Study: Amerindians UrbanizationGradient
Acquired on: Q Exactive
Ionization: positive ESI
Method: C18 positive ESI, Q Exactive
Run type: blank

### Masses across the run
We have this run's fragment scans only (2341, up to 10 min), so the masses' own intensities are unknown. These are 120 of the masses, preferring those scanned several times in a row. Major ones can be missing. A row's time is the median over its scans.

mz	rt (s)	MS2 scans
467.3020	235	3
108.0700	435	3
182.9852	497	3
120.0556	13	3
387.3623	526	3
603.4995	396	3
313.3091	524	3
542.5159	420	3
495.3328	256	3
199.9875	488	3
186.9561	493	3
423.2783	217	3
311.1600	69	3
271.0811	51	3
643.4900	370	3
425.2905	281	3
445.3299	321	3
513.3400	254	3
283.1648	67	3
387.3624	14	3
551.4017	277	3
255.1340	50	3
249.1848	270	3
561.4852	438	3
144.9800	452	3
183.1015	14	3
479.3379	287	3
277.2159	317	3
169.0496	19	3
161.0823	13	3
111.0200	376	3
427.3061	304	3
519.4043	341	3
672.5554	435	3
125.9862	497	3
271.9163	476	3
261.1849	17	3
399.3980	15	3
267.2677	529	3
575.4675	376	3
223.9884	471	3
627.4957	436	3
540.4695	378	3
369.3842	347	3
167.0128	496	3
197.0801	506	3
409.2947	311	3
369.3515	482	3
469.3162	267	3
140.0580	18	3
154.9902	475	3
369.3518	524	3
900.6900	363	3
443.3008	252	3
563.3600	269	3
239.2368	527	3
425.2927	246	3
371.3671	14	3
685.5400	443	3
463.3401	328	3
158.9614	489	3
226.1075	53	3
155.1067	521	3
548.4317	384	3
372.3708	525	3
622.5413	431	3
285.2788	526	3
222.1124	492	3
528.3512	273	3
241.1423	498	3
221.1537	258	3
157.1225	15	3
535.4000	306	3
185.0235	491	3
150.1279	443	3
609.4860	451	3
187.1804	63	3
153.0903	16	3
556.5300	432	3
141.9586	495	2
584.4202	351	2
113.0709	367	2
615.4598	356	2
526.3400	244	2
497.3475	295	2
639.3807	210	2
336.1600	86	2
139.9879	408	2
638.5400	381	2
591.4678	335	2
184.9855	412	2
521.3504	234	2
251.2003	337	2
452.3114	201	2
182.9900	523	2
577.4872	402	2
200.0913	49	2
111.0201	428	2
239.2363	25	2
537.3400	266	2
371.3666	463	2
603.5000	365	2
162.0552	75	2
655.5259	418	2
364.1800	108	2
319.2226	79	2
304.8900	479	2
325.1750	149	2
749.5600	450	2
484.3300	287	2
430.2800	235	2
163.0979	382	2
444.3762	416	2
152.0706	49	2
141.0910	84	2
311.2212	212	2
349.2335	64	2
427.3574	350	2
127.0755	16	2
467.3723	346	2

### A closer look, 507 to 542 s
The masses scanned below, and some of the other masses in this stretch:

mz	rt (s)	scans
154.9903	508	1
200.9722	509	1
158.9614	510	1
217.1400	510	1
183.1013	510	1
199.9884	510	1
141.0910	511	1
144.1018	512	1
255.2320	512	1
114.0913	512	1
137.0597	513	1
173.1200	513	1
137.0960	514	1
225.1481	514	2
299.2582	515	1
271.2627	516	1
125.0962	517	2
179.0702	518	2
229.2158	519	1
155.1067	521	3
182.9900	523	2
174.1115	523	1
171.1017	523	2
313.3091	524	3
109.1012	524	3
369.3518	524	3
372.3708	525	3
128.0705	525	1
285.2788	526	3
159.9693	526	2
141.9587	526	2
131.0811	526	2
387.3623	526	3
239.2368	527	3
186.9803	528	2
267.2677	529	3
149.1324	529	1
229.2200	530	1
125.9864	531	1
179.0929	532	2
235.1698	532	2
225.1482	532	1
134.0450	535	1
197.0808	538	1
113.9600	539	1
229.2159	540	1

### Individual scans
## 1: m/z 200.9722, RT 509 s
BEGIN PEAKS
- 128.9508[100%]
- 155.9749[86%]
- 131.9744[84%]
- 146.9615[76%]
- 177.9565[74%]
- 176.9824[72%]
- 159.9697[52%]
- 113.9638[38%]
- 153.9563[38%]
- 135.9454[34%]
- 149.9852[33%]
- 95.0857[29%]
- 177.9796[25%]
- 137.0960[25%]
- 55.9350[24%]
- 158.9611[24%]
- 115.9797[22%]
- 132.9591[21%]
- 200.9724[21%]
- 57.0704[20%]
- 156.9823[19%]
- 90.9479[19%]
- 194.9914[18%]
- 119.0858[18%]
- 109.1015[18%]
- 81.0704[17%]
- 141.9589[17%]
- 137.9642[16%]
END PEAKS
Reads as iron adduct ion (FeC5H7NO4+). A better scan would help confirm this.

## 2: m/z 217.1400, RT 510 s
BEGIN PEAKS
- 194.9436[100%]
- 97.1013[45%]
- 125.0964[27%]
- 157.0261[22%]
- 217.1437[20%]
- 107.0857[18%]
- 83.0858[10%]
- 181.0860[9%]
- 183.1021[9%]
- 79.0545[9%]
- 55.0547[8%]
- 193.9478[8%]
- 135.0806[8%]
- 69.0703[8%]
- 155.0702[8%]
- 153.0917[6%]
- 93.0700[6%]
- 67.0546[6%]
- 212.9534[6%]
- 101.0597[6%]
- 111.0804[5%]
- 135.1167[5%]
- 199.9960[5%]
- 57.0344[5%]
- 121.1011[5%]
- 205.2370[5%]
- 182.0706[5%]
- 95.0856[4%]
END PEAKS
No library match. No confident formula.

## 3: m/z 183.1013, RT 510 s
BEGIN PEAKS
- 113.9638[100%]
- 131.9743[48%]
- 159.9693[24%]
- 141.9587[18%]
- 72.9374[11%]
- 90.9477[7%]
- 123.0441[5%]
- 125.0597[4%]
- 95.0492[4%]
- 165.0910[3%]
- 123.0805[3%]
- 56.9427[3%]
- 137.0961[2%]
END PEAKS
Likely inorganic or metal-containing ion.

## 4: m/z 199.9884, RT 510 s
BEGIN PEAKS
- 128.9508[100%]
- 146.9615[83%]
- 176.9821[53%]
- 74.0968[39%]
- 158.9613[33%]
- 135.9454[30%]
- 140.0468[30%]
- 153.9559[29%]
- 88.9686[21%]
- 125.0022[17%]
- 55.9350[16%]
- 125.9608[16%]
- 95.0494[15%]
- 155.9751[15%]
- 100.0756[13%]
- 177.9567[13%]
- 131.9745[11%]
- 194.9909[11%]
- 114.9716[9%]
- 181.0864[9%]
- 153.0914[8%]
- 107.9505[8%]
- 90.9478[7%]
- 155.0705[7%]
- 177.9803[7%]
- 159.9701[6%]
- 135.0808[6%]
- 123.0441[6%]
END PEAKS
Likely inorganic or metal-containing ion.

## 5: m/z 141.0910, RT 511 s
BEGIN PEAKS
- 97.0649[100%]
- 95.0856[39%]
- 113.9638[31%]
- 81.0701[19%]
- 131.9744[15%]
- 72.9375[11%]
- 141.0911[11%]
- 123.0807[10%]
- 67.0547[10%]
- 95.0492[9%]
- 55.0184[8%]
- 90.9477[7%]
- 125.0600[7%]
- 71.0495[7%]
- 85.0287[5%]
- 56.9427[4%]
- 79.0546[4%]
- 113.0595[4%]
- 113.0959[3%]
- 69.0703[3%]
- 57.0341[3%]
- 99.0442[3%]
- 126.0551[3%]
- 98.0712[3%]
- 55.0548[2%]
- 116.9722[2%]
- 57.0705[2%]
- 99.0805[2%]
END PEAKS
The ion is C8H13O2+.
Peaks: 141.0911: C8H13O2+ (precursor); 125.0600: C7H9O2+; 123.0807: C8H11O+; 113.0595: C6H9O2+; 97.0649: C6H9O+; 95.0856: C7H11+; 95.0492: C6H7O+; 85.0287: C4H5O2+; 81.0701: C6H9+; 79.0546: C6H7+; 71.0495: C4H7O+; 67.0547: C5H7+; 55.0184: C3H3O+
Ranked candidates for C8H12O2 [M+H]+: ethenyl hex-2-enoate, C=COC(=O)C=CCCC 0.23; 6-ethenoxyhex-1-en-3-one, C=COCCCC(=O)C=C 0.07; CCCC=CC(=O)CC=O (in silico) 0.05; 5-oxooct-6-enal, CC=CC(=O)CCCC=O 0.04; ethenyl 4-methylpent-2-enoate, C=COC(=O)C=CC(C)C 0.04; none of these 0.57

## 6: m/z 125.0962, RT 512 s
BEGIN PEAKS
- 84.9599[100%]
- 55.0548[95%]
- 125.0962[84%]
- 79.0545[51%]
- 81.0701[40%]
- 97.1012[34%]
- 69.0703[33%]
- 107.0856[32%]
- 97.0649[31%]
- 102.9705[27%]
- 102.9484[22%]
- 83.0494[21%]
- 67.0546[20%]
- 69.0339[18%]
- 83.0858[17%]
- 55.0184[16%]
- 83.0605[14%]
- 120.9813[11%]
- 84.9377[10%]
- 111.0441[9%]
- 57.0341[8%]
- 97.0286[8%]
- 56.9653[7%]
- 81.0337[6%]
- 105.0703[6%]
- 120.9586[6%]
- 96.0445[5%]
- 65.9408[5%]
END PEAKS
The ion is C8H13O+.
Peaks: 125.0962: C8H13O+ (precursor); 107.0856: C8H11+; 97.1012: C7H13+; 97.0649: C6H9O+; 83.0858: C6H11+; 83.0494: C5H7O+; 81.0701: C6H9+; 81.0337: C5H5O+; 79.0545: C6H7+; 69.0703: C5H9+; 69.0339: C4H5O+; 67.0546: C5H7+; 57.0341: C3H5O+; 55.0548: C4H7+; 55.0184: C3H3O+

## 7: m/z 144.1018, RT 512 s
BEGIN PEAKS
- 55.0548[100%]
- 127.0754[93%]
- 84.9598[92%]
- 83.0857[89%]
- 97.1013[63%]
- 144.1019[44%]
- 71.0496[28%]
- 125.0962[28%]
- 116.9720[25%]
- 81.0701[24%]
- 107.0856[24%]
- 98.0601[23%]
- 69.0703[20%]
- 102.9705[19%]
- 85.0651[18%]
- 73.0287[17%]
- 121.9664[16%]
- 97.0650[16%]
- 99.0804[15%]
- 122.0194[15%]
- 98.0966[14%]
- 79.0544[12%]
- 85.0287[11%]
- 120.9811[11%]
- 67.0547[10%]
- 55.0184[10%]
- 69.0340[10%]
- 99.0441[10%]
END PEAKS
Best ion formula, uncertain: C7H14NO2+.
Peaks: 144.1019: C7H14NO2+ (precursor); 127.0754: C7H11O2+; 99.0804: C6H11O+; 99.0441: C5H7O2+; 98.0966: C6H12N+; 98.0601: C5H8NO+; 97.0650: C6H9O+; 85.0651: C5H9O+; 85.0287: C4H5O2+; 83.0857: C6H11+; 81.0701: C6H9+; 79.0544: C6H7+; 73.0287: C3H5O2+; 71.0496: C4H7O+; 69.0703: C5H9+; 69.0340: C4H5O+; 67.0547: C5H7+; 55.0548: C4H7+; 55.0184: C3H3O+

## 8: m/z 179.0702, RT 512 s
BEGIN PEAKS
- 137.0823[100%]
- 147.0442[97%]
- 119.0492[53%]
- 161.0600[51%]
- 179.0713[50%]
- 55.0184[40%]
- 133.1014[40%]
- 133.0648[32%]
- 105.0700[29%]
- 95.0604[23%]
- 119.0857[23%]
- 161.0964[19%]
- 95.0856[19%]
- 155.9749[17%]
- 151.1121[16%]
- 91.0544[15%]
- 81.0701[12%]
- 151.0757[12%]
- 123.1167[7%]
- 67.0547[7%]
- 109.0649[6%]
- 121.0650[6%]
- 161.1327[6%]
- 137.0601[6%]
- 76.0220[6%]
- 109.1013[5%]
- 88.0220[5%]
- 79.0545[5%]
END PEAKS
The ion is C10H11O3+.
Peaks: 179.0713: C10H11O3+ (precursor); 161.0600: C10H9O2+; 151.0757: C9H11O2+; 147.0442: C9H7O2+; 137.0601: C8H9O2+; 133.0648: C9H9O+; 121.0650: C8H9O+; 119.0492: C8H7O+; 109.0649: C7H9O+; 105.0700: C8H9+; 95.0856: C7H11+; 91.0544: C7H7+; 81.0701: C6H9+; 79.0545: C6H7+; 67.0547: C5H7+; 55.0184: C3H3O+

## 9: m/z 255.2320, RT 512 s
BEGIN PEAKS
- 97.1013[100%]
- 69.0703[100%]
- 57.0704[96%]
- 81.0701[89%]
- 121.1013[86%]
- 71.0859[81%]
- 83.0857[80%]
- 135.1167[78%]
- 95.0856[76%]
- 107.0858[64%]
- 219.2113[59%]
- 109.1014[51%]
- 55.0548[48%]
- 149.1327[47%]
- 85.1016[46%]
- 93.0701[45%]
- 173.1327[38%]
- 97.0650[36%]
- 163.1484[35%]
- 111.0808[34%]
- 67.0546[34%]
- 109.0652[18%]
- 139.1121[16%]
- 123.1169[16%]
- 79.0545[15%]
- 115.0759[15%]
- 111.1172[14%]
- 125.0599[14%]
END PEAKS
C16H30O2, seen as [M+H]+: FA 16:1. The chain is known only by its carbons and double bonds. Belongs to fatty acid.
Peaks: 219.2113: C16H27+; 139.1121: C9H15O+; 123.1169: C9H15+; 111.1172: C8H15+; 111.0808: C7H11O+; 109.1014: C8H13+; 107.0858: C8H11+; 97.1013: C7H13+; 97.0650: C6H9O+; 95.0856: C7H11+; 93.0701: C7H9+; 85.1016: C6H13+; 83.0857: C6H11+; 81.0701: C6H9+; 79.0545: C6H7+; 71.0859: C5H11+; 69.0703: C5H9+; 67.0546: C5H7+; 57.0704: C4H9+; 55.0548: C4H7+

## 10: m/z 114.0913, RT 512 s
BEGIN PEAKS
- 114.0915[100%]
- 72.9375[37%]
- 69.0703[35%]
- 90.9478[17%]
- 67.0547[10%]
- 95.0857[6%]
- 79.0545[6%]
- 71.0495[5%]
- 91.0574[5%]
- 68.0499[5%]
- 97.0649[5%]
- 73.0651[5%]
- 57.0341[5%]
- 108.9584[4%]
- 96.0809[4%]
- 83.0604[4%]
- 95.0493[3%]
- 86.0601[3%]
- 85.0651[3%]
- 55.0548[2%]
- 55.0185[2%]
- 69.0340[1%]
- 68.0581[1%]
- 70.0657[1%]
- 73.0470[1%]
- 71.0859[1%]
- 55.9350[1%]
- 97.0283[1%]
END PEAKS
The ion is C6H12NO+.
Peaks: 114.0915: C6H12NO+ (precursor); 97.0649: C6H9O+; 96.0809: C6H10N+; 86.0601: C4H8NO+; 85.0651: C5H9O+; 79.0545: C6H7+; 73.0651: C4H9O+; 71.0495: C4H7O+; 69.0703: C5H9+; 68.0499: C4H6N+; 67.0547: C5H7+; 57.0341: C3H5O+; 55.0548: C4H7+; 55.0185: C3H3O+

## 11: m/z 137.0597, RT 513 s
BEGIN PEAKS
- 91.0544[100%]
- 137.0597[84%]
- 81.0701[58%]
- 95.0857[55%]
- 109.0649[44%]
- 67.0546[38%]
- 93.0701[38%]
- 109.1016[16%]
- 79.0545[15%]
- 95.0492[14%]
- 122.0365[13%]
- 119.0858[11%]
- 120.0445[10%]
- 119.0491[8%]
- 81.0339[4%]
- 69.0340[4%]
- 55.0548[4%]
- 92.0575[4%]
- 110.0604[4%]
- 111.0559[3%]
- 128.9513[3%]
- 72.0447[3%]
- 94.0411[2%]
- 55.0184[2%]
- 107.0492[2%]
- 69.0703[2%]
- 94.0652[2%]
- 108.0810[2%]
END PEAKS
Likely formula C8H8O2 ([M+H]+, ion C8H9O2+).
Peaks: 137.0597: C8H9O2+ (precursor); 122.0365: C7H6O2+•; 119.0491: C8H7O+; 109.0649: C7H9O+; 95.0492: C6H7O+; 93.0701: C7H9+; 91.0544: C7H7+; 81.0701: C6H9+; 81.0339: C5H5O+; 79.0545: C6H7+; 69.0340: C4H5O+; 67.0546: C5H7+

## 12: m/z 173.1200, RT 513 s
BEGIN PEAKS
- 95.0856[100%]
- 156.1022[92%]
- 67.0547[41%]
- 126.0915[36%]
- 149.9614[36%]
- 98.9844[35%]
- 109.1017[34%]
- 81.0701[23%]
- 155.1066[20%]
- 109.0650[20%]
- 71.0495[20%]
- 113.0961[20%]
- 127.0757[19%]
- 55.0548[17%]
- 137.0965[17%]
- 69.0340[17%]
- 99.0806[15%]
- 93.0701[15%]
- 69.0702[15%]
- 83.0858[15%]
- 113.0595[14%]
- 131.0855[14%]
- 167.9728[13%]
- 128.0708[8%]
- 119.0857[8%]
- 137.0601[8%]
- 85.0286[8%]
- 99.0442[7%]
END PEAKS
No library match. No confident formula. Small ions: 131.0855 C10H11+, 119.0857 C9H11+.

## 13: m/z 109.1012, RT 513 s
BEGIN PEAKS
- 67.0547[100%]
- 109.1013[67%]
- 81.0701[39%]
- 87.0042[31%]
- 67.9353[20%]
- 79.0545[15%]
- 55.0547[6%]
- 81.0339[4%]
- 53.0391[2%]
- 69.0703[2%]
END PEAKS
The ion is C8H13+.
Peaks: 109.1013: C8H13+ (precursor); 81.0701: C6H9+; 79.0545: C6H7+; 67.0547: C5H7+; 55.0547: C4H7+

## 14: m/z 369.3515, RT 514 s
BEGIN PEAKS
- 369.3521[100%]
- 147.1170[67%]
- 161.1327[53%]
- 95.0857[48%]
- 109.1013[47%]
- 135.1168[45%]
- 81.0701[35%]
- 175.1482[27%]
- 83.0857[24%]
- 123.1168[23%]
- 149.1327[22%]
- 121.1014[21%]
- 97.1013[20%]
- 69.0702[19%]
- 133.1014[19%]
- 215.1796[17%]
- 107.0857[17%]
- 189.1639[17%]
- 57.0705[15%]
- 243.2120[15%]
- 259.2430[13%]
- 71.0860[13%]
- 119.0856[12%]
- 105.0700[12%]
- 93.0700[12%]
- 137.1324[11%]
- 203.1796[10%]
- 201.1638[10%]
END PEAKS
The ion is C27H45+. Likely class: Steroids and steroid derivatives.
Peaks: 369.3521: C27H45+ (precursor); 259.2430: C19H31+; 243.2120: C18H27+; 215.1796: C16H23+; 203.1796: C15H23+; 201.1638: C15H21+; 189.1639: C14H21+; 175.1482: C13H19+; 161.1327: C12H17+; 149.1327: C11H17+; 137.1324: C10H17+; 123.1168: C9H15+; 119.0856: C9H11+; 109.1013: C8H13+; 107.0857: C8H11+; 105.0700: C8H9+; 97.1013: C7H13+; 95.0857: C7H11+; 93.0700: C7H9+; 83.0857: C6H11+; 81.0701: C6H9+; 71.0860: C5H11+; 69.0702: C5H9+; 57.0705: C4H9+

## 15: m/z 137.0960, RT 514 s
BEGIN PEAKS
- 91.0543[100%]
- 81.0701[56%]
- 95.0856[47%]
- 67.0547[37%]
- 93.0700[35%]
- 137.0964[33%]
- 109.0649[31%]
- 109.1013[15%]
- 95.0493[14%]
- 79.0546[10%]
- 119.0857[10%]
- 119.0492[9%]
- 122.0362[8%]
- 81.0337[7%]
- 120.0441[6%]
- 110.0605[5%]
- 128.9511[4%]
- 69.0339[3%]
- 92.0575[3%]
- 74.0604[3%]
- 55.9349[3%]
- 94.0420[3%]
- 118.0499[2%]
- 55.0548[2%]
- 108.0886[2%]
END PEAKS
The ion is C9H13O+.
Peaks: 137.0964: C9H13O+ (precursor); 119.0857: C9H11+; 109.1013: C8H13+; 109.0649: C7H9O+; 95.0856: C7H11+; 95.0493: C6H7O+; 93.0700: C7H9+; 91.0543: C7H7+; 81.0701: C6H9+; 81.0337: C5H5O+; 79.0546: C6H7+; 67.0547: C5H7+

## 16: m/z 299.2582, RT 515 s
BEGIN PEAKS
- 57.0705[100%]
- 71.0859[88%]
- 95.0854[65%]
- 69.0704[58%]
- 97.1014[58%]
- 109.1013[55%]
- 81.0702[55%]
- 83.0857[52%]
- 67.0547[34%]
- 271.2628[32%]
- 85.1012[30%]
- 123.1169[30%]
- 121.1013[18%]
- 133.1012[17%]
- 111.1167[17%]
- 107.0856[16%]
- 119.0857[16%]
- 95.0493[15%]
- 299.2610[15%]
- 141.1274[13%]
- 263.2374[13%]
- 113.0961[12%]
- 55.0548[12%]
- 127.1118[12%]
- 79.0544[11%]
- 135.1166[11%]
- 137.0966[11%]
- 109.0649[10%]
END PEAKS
The ion is C18H35O3+. Likely class: Fatty Acyls.
Peaks: 299.2610: C18H35O3+ (precursor); 271.2628: C17H35O2+; 263.2374: C18H31O+; 141.1274: C9H17O+; 137.0966: C9H13O+; 127.1118: C8H15O+; 123.1169: C9H15+; 119.0857: C9H11+; 113.0961: C7H13O+; 111.1167: C8H15+; 109.1013: C8H13+; 109.0649: C7H9O+; 107.0856: C8H11+; 97.1014: C7H13+; 95.0854: C7H11+; 95.0493: C6H7O+; 85.1012: C6H13+; 83.0857: C6H11+; 81.0702: C6H9+; 79.0544: C6H7+; 71.0859: C5H11+; 69.0704: C5H9+; 67.0547: C5H7+; 57.0705: C4H9+; 55.0548: C4H7+

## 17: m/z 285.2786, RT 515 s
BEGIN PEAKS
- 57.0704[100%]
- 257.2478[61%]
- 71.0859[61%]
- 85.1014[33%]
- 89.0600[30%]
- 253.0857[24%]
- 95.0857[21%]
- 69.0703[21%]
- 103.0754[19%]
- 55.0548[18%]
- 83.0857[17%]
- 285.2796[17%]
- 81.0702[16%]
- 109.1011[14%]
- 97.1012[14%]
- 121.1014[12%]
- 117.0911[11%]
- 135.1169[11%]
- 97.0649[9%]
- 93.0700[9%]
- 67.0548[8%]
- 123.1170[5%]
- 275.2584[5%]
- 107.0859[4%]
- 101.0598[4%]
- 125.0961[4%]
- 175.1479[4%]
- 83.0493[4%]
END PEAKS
The ion is C18H37O2+. Likely class: Fatty Acyls.
Peaks: 285.2796: C18H37O2+ (precursor); 257.2478: C16H33O2+; 123.1170: C9H15+; 117.0911: C6H13O2+; 109.1011: C8H13+; 107.0859: C8H11+; 103.0754: C5H11O2+; 101.0598: C5H9O2+; 97.1012: C7H13+; 97.0649: C6H9O+; 95.0857: C7H11+; 93.0700: C7H9+; 85.1014: C6H13+; 83.0857: C6H11+; 81.0702: C6H9+; 71.0859: C5H11+; 69.0703: C5H9+; 67.0548: C5H7+; 57.0704: C4H9+; 55.0548: C4H7+

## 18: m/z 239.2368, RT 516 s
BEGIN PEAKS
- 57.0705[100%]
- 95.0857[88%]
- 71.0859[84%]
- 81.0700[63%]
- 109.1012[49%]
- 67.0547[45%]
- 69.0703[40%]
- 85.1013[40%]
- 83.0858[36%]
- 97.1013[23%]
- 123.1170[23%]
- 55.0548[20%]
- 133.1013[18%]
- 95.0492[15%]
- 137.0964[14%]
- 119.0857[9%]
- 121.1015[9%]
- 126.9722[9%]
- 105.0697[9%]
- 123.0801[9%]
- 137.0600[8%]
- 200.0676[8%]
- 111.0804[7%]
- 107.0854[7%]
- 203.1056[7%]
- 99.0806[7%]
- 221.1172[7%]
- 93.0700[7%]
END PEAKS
The ion is C16H31O+. Likely class: Fatty Acyls.
Peaks: 123.1170: C9H15+; 111.0804: C7H11O+; 109.1012: C8H13+; 107.0854: C8H11+; 99.0806: C6H11O+; 97.1013: C7H13+; 95.0857: C7H11+; 93.0700: C7H9+; 85.1013: C6H13+; 83.0858: C6H11+; 81.0700: C6H9+; 71.0859: C5H11+; 69.0703: C5H9+; 67.0547: C5H7+; 57.0705: C4H9+; 55.0548: C4H7+

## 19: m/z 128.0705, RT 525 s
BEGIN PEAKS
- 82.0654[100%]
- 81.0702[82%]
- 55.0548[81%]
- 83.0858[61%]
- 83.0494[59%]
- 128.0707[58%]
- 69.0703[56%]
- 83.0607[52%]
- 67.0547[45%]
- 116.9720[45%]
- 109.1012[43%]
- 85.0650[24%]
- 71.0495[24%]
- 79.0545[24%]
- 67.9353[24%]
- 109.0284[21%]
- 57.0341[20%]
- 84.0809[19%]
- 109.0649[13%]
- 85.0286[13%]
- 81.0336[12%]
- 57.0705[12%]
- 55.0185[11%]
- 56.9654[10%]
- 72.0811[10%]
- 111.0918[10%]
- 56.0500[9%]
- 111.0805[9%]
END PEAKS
Likely formula C6H9NO2 ([M+H]+, ion C6H10NO2+).
Peaks: 128.0707: C6H10NO2+ (precursor); 85.0650: C5H9O+; 85.0286: C4H5O2+; 84.0809: C5H10N+; 83.0494: C5H7O+; 82.0654: C5H8N+; 81.0336: C5H5O+; 72.0811: C4H10N+; 71.0495: C4H7O+; 69.0703: C5H9+; 67.0547: C5H7+; 57.0705: C4H9+; 57.0341: C3H5O+; 56.0500: C3H6N+; 55.0548: C4H7+; 55.0185: C3H3O+
Ranked candidates: O=C(O)C1=NCCCC1 as [M+H]+ 0.07; 5-Methylfurfural, Cc1ccc(C=O)o1 as [M+NH4]+ 0.04; 8-oxa-3-azabicyclo[5.1.0]octan-2-one, O=C1NCCCC2OC12 as [M+H]+ 0.04; 1-nitrobicyclo[3.1.0]hexane, O=[N+]([O-])C12CCCC1C2 as [M+H]+ 0.03; none of these 0.82

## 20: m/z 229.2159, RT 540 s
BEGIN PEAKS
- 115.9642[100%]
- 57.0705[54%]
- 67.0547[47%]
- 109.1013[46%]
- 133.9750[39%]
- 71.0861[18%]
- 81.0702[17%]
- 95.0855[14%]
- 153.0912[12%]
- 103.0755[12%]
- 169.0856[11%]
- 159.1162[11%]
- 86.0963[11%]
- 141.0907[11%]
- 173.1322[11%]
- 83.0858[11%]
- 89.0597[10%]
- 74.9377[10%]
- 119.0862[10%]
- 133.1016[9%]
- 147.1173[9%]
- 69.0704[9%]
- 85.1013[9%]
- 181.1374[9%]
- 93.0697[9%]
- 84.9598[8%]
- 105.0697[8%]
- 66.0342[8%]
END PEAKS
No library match. No confident formula. Small ions: 89.0597 C4H9O2+, 85.1013 C6H13+, 83.0858 C6H11+, 71.0861 C5H11+, 69.0704 C5H9+, 57.0705 C4H9+.

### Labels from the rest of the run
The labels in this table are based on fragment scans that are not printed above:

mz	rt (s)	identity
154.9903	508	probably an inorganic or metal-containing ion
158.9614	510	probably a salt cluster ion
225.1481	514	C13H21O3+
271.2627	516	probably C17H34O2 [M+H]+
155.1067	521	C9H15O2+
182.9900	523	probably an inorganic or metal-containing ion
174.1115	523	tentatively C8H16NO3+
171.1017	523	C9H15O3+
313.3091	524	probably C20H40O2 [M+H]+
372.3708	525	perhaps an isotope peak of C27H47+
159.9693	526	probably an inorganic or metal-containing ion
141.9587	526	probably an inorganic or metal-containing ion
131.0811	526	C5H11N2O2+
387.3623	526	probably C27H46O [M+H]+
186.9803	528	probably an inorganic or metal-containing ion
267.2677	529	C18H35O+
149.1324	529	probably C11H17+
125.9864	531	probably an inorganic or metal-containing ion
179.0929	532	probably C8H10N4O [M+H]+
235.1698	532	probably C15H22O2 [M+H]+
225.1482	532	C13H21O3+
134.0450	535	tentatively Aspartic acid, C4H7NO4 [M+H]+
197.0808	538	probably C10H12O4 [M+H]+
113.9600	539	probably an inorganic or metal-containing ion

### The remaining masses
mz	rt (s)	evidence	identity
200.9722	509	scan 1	probably an iron adduct ion
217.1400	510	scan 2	not assigned
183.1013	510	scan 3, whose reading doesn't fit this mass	not assigned
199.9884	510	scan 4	probably an inorganic or metal-containing ion
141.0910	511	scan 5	C8H13O2+
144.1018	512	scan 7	tentatively C7H14NO2+
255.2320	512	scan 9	putatively FA 16:1, C16H30O2 [M+H]+
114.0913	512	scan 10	C6H12NO+
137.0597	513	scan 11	probably C8H8O2 [M+H]+
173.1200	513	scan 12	not assigned
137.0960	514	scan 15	C9H13O+
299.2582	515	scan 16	C18H35O3+
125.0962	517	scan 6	C8H13O+
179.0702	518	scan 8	C10H11O3+
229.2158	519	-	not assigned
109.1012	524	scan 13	C8H13+
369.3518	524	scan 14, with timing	probably [M+H-H2O]+ of the molecule that gives 387.3623 (C27H46O)
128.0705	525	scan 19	probably C6H9NO2 [M+H]+
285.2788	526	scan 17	C18H37O2+
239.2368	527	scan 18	C16H31O+
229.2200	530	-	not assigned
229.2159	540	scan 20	not assigned

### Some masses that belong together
- At 526 s, 2 masses probably come from one molecule, C27H46O: 387.3623 [M+H]+ and 369.3518 [M+H-H2O]+.